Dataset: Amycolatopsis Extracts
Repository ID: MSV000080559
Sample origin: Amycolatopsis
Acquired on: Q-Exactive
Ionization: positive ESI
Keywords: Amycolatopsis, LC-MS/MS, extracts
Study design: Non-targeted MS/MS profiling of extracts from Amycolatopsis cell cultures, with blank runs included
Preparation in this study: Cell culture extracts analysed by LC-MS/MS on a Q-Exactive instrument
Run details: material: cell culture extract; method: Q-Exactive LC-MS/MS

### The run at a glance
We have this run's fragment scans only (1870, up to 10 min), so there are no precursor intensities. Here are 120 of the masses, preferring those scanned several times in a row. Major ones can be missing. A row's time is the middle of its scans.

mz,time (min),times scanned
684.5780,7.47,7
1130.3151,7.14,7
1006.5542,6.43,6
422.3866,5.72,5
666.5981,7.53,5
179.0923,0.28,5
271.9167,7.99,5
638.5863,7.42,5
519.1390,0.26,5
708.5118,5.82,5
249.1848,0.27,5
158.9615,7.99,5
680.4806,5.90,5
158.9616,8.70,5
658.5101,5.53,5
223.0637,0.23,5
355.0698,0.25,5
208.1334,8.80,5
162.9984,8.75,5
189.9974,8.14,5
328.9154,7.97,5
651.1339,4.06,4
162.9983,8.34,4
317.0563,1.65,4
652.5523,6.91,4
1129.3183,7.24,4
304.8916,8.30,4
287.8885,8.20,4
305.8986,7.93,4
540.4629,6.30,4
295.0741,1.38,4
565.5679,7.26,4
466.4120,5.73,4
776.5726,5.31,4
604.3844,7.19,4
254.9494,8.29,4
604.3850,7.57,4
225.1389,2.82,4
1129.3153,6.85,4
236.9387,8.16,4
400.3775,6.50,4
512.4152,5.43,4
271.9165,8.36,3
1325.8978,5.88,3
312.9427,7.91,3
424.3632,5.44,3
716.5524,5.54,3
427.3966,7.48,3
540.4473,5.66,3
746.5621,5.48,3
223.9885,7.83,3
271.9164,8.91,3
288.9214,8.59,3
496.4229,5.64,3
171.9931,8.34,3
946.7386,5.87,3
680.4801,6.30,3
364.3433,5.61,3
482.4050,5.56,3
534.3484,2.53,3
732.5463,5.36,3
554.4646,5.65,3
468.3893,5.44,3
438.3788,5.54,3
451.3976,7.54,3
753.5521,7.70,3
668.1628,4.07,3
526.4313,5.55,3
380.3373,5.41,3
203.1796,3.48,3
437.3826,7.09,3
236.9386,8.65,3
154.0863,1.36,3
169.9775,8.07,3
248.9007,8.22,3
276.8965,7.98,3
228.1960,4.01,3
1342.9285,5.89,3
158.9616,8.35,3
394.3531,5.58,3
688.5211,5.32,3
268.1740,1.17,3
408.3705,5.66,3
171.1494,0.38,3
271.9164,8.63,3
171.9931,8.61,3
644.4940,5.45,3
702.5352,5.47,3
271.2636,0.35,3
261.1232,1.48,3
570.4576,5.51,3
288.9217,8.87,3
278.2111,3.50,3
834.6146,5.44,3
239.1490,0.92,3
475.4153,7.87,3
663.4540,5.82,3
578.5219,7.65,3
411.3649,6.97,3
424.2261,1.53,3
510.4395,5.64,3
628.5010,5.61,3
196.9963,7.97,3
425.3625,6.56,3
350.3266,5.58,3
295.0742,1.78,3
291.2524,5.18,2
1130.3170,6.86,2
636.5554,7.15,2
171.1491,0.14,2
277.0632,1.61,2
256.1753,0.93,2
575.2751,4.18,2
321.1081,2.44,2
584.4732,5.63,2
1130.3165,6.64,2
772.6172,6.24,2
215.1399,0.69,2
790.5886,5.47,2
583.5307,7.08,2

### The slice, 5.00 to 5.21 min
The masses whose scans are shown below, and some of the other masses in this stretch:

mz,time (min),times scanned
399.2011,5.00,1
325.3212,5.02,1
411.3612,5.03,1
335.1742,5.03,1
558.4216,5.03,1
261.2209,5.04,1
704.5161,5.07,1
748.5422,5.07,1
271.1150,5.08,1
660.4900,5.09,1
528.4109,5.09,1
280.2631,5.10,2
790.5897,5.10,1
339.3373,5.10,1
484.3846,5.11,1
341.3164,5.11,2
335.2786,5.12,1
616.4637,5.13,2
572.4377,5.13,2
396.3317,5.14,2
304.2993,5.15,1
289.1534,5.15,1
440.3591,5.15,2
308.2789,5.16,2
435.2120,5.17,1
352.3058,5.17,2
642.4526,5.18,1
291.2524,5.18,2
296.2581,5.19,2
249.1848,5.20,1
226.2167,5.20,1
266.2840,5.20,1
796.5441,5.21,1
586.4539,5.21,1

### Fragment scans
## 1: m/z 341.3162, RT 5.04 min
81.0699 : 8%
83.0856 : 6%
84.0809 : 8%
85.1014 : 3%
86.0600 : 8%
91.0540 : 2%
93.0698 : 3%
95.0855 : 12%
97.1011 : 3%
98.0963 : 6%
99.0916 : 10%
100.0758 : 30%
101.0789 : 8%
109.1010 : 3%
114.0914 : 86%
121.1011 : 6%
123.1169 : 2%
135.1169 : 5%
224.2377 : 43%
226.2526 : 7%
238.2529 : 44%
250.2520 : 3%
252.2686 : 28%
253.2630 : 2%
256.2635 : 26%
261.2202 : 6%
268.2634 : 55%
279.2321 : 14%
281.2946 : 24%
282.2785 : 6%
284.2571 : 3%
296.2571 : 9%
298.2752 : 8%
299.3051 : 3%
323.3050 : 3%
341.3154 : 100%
C20H41N2O2+; most likely C20H40N2O2 as [M+H]+. No structure assigned. (p = 0.82).
Annotated peaks:
- 81.0699 = C6H9+
- 83.0856 = C6H11+
- 84.0809 = C5H10N+
- 86.0600 = C4H8NO+
- 95.0855 = C7H11+
- 98.0963 = C6H12N+
- 99.0916 = C5H11N2+
- 100.0758 = C5H10NO+
- 114.0914 = C6H12NO+
- 121.1011 = C9H13+
- 135.1169 = C10H15+
- 224.2377 = C15H30N+
- 226.2526 = C15H32N+
- 238.2529 = C16H32N+
- 252.2686 = C17H34N+
- 256.2635 = C16H34NO+
- 268.2634 = C17H34NO+
- 281.2946 = C18H37N2+
- 282.2785 = C18H36NO+
- 296.2571 = C18H34NO2+
- 298.2752 = C18H36NO2+
- 341.3154 = precursor

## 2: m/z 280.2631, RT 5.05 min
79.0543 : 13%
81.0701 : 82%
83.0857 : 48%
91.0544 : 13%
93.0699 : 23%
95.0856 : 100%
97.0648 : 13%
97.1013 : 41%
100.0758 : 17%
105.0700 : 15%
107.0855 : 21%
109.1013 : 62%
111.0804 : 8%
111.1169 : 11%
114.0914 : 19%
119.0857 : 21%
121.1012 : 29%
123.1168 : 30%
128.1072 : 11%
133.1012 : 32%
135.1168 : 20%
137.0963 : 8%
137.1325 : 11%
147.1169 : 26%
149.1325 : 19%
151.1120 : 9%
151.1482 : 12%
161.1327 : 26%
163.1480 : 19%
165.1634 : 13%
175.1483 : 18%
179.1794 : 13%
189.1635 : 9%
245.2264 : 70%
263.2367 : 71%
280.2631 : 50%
Ion formula C18H34NO+; adduct and structure open. Possibly formed in the source. (p = 0.99).
Annotated peaks:
- 79.0543 = C6H7+
- 81.0701 = C6H9+
- 83.0857 = C6H11+
- 91.0544 = C7H7+
- 93.0699 = C7H9+
- 95.0856 = C7H11+
- 97.0648 = C6H9O+
- 97.1013 = C7H13+
- 100.0758 = C5H10NO+
- 105.0700 = C8H9+
- 107.0855 = C8H11+
- 109.1013 = C8H13+
- 111.0804 = C7H11O+
- 111.1169 = C8H15+
- 114.0914 = C6H12NO+
- 119.0857 = C9H11+
- 121.1012 = C9H13+
- 123.1168 = C9H15+
- 128.1072 = C7H14NO+
- 133.1012 = C10H13+
- 135.1168 = C10H15+
- 137.0963 = C9H13O+
- 137.1325 = C10H17+
- 147.1169 = C11H15+
- 149.1325 = C11H17+
- 151.1120 = C10H15O+
- 151.1482 = C11H19+
- 163.1480 = C12H19+
- 165.1634 = C12H21+
- 179.1794 = C13H23+
- 245.2264 = C18H29+
- 263.2367 = C18H31O+
- 280.2631 = precursor

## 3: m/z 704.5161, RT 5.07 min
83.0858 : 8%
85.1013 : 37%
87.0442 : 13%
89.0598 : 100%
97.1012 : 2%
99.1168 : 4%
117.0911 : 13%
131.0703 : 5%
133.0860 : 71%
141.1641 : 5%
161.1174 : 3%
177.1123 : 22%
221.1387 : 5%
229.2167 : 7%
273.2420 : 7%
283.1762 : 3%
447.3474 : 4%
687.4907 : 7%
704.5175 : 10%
[M+NH4]+ of C34H70O13; a weak lead is CCCCCCCCCCOCCOCCOCCOCCOCCOCCOCCOCCOCCOCCOCCOCCO or something close to it. (p = 0.54).
Annotated peaks:
- 83.0858 = C6H11+
- 85.1013 = C6H13+
- 87.0442 = C4H7O2+
- 89.0598 = C4H9O2+
- 99.1168 = C7H15+
- 117.0911 = C6H13O2+
- 131.0703 = C6H11O3+
- 133.0860 = C6H13O3+
- 141.1641 = C10H21+
- 177.1123 = C8H17O4+
- 221.1387 = C10H21O5+
- 229.2167 = C14H29O2+
- 273.2420 = C16H33O3+
- 687.4907 = C34H71O13+
- 704.5175 = precursor

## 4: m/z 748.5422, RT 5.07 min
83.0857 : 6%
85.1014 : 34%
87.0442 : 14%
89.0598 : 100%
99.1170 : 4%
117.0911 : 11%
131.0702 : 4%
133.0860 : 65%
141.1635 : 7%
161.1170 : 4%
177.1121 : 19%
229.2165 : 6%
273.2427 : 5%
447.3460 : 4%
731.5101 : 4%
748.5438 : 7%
[M+NH4]+ of C36H74O14; a weak lead is CCCCCCCCCCOCCOCCOCCOCCOCCOCCOCCOCCOCCOCCOCCOCCOCCO or something close to it. (p = 0.58). Class: Organooxygen compounds.
Annotated peaks:
- 83.0857 = C6H11+
- 85.1014 = C6H13+
- 87.0442 = C4H7O2+
- 89.0598 = C4H9O2+
- 99.1170 = C7H15+
- 117.0911 = C6H13O2+
- 133.0860 = C6H13O3+
- 141.1635 = C10H21+
- 177.1121 = C8H17O4+
- 229.2165 = C14H29O2+
- 273.2427 = C16H33O3+
- 748.5438 = precursor

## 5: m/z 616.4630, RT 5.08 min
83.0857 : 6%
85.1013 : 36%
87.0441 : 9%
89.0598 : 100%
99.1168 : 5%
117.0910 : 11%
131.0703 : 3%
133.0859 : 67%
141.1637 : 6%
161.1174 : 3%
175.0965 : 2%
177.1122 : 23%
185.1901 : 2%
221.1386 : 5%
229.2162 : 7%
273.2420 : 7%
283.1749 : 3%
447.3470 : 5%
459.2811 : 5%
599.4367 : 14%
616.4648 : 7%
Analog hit: Polidocanol | CCCCCCCCCCCCOCCOCCOCCOCCOCCOCCOCCOCCOCCO | [M+NH4]+ | delta +15.9949 | +O. So [M+NH4]+ of C30H62O11. Most simply an extra oxygen (hydroxylated or oxidized form), position undetermined. The formula is firmer than the structure.
Annotated peaks:
- 83.0857 = C6H11+
- 85.1013 = C6H13+
- 87.0441 = C4H7O2+
- 89.0598 = C4H9O2+
- 99.1168 = C7H15+
- 117.0910 = C6H13O2+
- 131.0703 = C6H11O3+
- 133.0859 = C6H13O3+
- 161.1174 = C8H17O3+
- 175.0965 = C8H15O4+
- 177.1122 = C8H17O4+
- 185.1901 = C12H25O+
- 221.1386 = C10H21O5+
- 229.2162 = C14H29O2+
- 273.2420 = C16H33O3+
- 283.1749 = C12H27O7+
- 599.4367 = C30H63O11+
- 616.4648 = precursor

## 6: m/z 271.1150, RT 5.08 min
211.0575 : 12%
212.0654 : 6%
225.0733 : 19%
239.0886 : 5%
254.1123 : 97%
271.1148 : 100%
Ranked ion formulas (unconfirmed): C17H19OS+ 0.72. If C17H19OS+: assigned product ions: 239.0886 C16H15S+, 225.0733 C15H13S+, 211.0575 C14H11S+. Losses from the precursor: C2H6O to 225.0733.

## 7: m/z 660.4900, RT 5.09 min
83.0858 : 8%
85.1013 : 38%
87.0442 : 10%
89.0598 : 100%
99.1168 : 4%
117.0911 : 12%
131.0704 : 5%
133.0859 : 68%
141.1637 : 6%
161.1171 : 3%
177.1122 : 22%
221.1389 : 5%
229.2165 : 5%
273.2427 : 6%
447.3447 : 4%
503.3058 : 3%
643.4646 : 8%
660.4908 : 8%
[M+NH4]+ of C32H66O12; a weak lead is CCCCCCCCCCOCCOCCOCCOCCOCCOCCOCCOCCOCCOCCOCCO or something close to it. (p = 0.59).
Annotated peaks:
- 83.0858 = C6H11+
- 85.1013 = C6H13+
- 87.0442 = C4H7O2+
- 89.0598 = C4H9O2+
- 99.1168 = C7H15+
- 117.0911 = C6H13O2+
- 131.0704 = C6H11O3+
- 133.0859 = C6H13O3+
- 141.1637 = C10H21+
- 177.1122 = C8H17O4+
- 221.1389 = C10H21O5+
- 229.2165 = C14H29O2+
- 273.2427 = C16H33O3+
- 643.4646 = C32H67O12+
- 660.4908 = precursor

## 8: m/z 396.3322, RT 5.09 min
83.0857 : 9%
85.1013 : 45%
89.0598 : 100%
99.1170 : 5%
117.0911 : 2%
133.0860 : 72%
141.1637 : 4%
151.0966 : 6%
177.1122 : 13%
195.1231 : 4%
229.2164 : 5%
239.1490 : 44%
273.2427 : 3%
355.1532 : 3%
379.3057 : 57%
[M+NH4]+ of C20H42O6; a weak lead is 2-[2-[2-[2-(2-decoxyethoxy)ethoxy]ethoxy]ethoxy]ethanol, CCCCCCCCCCOCCOCCOCCOCCOCCO or something close to it. (p = 0.51).
Annotated peaks:
- 83.0857 = C6H11+
- 85.1013 = C6H13+
- 89.0598 = C4H9O2+
- 99.1170 = C7H15+
- 133.0860 = C6H13O3+
- 141.1637 = C10H21+
- 151.0966 = C6H15O4+
- 177.1122 = C8H17O4+
- 195.1231 = C8H19O5+
- 239.1490 = C10H23O6+
- 379.3057 = C20H43O6+

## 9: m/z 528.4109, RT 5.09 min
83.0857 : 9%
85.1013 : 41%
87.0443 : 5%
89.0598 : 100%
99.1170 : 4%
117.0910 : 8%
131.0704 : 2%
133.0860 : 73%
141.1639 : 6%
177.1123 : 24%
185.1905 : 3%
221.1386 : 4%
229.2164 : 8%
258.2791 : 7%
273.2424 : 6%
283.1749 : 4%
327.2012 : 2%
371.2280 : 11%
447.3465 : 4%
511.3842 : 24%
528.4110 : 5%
[M+NH4]+ of C26H54O9; a weak lead is CCCCCCCCCCOCCOCCOCCOCCOCCOCCOCCOCCO or something close to it. (p = 0.69).
Annotated peaks:
- 83.0857 = C6H11+
- 85.1013 = C6H13+
- 87.0443 = C4H7O2+
- 89.0598 = C4H9O2+
- 99.1170 = C7H15+
- 117.0910 = C6H13O2+
- 133.0860 = C6H13O3+
- 141.1639 = C10H21+
- 177.1123 = C8H17O4+
- 221.1386 = C10H21O5+
- 229.2164 = C14H29O2+
- 258.2791 = C16H36NO+
- 273.2424 = C16H33O3+
- 371.2280 = C16H35O9+
- 511.3842 = C26H55O9+
- 528.4110 = precursor

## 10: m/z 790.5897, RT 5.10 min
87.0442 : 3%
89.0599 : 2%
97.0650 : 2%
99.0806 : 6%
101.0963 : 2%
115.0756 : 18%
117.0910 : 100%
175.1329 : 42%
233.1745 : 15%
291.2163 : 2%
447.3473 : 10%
[M+NH4]+ of C39H80O14, probably CC(O)COC(C)COC(C)COC(C)COC(C)COC(C)COC(C)COC(C)COC(C)COC(C)COC(C)COC(C)COC(C)CO. (p = 0.76). Class: Organooxygen compounds.
Annotated peaks:
- 99.0806 = C6H11O+
- 115.0756 = C6H11O2+
- 117.0910 = C6H13O2+
- 175.1329 = C9H19O3+
- 233.1745 = C12H25O4+
Candidates for C39H80O14 [M+NH4]+, with the chance of each:
- CC(O)COC(C)COC(C)COC(C)COC(C)COC(C)COC(C)COC(C)COC(C)COC(C)COC(C)COC(C)COC(C)CO: 0.76
- none of these: 0.24

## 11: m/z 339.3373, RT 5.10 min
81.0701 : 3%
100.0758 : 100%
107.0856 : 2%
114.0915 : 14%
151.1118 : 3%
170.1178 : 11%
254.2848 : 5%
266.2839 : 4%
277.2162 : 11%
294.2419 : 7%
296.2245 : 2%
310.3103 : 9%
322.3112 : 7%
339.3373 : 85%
Ion formula C21H43N2O+; adduct and structure open. (p = 0.99).
Annotated peaks:
- 100.0758 = C5H10NO+
- 114.0915 = C6H12NO+
- 254.2848 = C17H36N+
- 310.3103 = C20H40NO+
- 322.3112 = C21H40NO+
- 339.3373 = precursor

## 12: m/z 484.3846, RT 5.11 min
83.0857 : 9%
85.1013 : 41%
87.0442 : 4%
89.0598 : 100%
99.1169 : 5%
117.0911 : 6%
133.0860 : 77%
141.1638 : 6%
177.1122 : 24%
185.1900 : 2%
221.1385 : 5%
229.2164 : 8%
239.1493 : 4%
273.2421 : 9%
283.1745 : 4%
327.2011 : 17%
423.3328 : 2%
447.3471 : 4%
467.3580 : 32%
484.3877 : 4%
[M+NH4]+ of C24H50O8; a weak lead is CCCCCCCCCCOCCOCCOCCOCCOCCOCCOCCO or something close to it. (p = 0.66).
Annotated peaks:
- 83.0857 = C6H11+
- 85.1013 = C6H13+
- 87.0442 = C4H7O2+
- 89.0598 = C4H9O2+
- 99.1169 = C7H15+
- 117.0911 = C6H13O2+
- 133.0860 = C6H13O3+
- 141.1638 = C10H21+
- 177.1122 = C8H17O4+
- 221.1385 = C10H21O5+
- 229.2164 = C14H29O2+
- 283.1745 = C12H27O7+
- 327.2011 = C14H31O8+
- 467.3580 = C24H51O8+
- 484.3877 = precursor

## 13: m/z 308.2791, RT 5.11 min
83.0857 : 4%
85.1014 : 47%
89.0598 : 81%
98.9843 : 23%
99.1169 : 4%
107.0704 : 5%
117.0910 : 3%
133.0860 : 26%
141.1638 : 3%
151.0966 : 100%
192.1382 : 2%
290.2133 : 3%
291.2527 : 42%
[M+NH4]+ of C16H34O4; a weak lead is 2-[2-(2-decoxyethoxy)ethoxy]ethanol, CCCCCCCCCCOCCOCCOCCO or something close to it. (p = 0.56).
Annotated peaks:
- 85.1014 = C6H13+
- 99.1169 = C7H15+
- 107.0704 = C4H11O3+
- 151.0966 = C6H15O4+
- 291.2527 = C16H35O4+

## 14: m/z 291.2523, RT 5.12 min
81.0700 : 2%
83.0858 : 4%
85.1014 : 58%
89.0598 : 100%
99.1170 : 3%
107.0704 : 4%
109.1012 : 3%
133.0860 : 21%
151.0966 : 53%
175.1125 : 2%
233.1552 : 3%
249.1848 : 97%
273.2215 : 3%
Elutes with scan 13, and the two masses fit one molecule, C16H34O4, as [M+NH4]+ there and [M+H]+ here. That would make the ion C16H35O4+.
Annotated peaks:
- 83.0858 = C6H11+
- 85.1014 = C6H13+
- 107.0704 = C4H11O3+
- 151.0966 = C6H15O4+

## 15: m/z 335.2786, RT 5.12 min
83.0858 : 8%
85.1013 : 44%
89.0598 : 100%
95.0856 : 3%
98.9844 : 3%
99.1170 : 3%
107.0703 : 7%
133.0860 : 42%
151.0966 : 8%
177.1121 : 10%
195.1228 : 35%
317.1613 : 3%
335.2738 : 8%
C18H39O5+; most likely C18H38O5 as [M+H]+. No structure assigned. (p = 0.99).
Annotated peaks:
- 83.0858 = C6H11+
- 85.1013 = C6H13+
- 107.0703 = C4H11O3+
- 151.0966 = C6H15O4+
- 195.1228 = C8H19O5+

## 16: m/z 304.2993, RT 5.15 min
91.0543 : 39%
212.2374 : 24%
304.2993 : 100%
Ion formula C21H38N+; adduct and structure open. (p = 1.00).
Annotated peaks:
- 91.0543 = C7H7+
- 212.2374 = C14H30N+
- 304.2993 = precursor

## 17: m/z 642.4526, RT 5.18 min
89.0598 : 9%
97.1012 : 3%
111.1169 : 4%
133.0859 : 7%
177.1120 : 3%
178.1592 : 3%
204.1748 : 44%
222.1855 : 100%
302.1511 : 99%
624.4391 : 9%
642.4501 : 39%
Ranked ion formulas (unconfirmed): C42H60NO4+ 0.67; C34H64N3O6S+ 0.11. The first would be C42H59NO4 as [M+H]+. If C42H60NO4+: assigned ions: 624.4391 C42H58NO3+, 222.1855 C14H24NO+, 204.1748 C14H22N+.

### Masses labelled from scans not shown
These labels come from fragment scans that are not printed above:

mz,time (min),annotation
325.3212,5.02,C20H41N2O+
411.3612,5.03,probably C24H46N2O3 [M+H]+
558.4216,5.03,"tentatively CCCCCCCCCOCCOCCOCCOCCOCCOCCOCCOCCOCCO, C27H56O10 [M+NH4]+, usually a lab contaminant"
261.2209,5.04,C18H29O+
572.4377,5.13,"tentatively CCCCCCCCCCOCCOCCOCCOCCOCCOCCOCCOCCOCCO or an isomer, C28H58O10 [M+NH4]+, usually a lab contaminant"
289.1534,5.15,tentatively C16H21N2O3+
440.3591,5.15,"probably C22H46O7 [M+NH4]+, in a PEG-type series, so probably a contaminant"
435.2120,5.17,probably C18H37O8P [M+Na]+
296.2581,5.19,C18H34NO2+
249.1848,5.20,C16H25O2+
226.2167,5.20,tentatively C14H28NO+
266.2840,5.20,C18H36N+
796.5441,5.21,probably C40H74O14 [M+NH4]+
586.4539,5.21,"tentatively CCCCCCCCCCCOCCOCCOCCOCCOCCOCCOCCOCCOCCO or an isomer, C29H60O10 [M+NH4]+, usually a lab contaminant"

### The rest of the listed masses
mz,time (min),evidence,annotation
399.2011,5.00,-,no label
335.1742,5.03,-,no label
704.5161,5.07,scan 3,"tentatively CCCCCCCCCCOCCOCCOCCOCCOCCOCCOCCOCCOCCOCCOCCOCCO or an isomer, C34H70O13 [M+NH4]+, usually a lab contaminant"
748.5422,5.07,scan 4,"tentatively CCCCCCCCCCOCCOCCOCCOCCOCCOCCOCCOCCOCCOCCOCCOCCOCCO or an isomer, C36H74O14 [M+NH4]+, usually a lab contaminant"
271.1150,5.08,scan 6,no label
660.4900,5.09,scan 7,"tentatively CCCCCCCCCCOCCOCCOCCOCCOCCOCCOCCOCCOCCOCCOCCO or an isomer, C32H66O12 [M+NH4]+, usually a lab contaminant"
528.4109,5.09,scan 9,"tentatively CCCCCCCCCCOCCOCCOCCOCCOCCOCCOCCOCCO or an isomer, C26H54O9 [M+NH4]+, usually a lab contaminant"
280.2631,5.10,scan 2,C18H34NO+
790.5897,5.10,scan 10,"likely CC(O)COC(C)COC(C)COC(C)COC(C)COC(C)COC(C)COC(C)COC(C)COC(C)COC(C)COC(C)COC(C)CO, C39H80O14 [M+NH4]+, usually a lab contaminant"
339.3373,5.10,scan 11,C21H43N2O+
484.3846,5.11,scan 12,"tentatively CCCCCCCCCCOCCOCCOCCOCCOCCOCCOCCO or an isomer, C24H50O8 [M+NH4]+, usually a lab contaminant"
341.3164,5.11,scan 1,probably C20H40N2O2 [M+H]+
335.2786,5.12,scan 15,probably C18H38O5 [M+H]+
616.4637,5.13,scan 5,"probably C30H62O11 [M+NH4]+, in a PEG-type series, so probably a contaminant"
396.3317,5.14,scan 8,"tentatively 2-[2-[2-[2-(2-decoxyethoxy)ethoxy]ethoxy]ethoxy]ethanol or an isomer, C20H42O6 [M+NH4]+, usually a lab contaminant"
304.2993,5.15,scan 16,C21H38N+
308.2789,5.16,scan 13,"tentatively 2-[2-(2-decoxyethoxy)ethoxy]ethanol or an isomer, C16H34O4 [M+NH4]+, usually a lab contaminant"
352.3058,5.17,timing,probably [M+NH4]+ of the molecule that gives 335.2786 (C18H38O5)
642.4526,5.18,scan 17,no label
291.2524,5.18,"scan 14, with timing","probably [M+H]+ of the molecule that gives 308.2789 (tentatively 2-[2-(2-decoxyethoxy)ethoxy]ethanol or an isomer), usually a lab contaminant"

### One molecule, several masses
- At 5.12 min, 2 masses probably come from one molecule, C18H38O5: 335.2786 [M+H]+ and 352.3058 [M+NH4]+.
- At 5.16 min, 2 masses probably come from one molecule, tentatively 2-[2-(2-decoxyethoxy)ethoxy]ethanol or an isomer (C16H34O4), usually a lab contaminant: 308.2789 [M+NH4]+ and 291.2524 [M+H]+.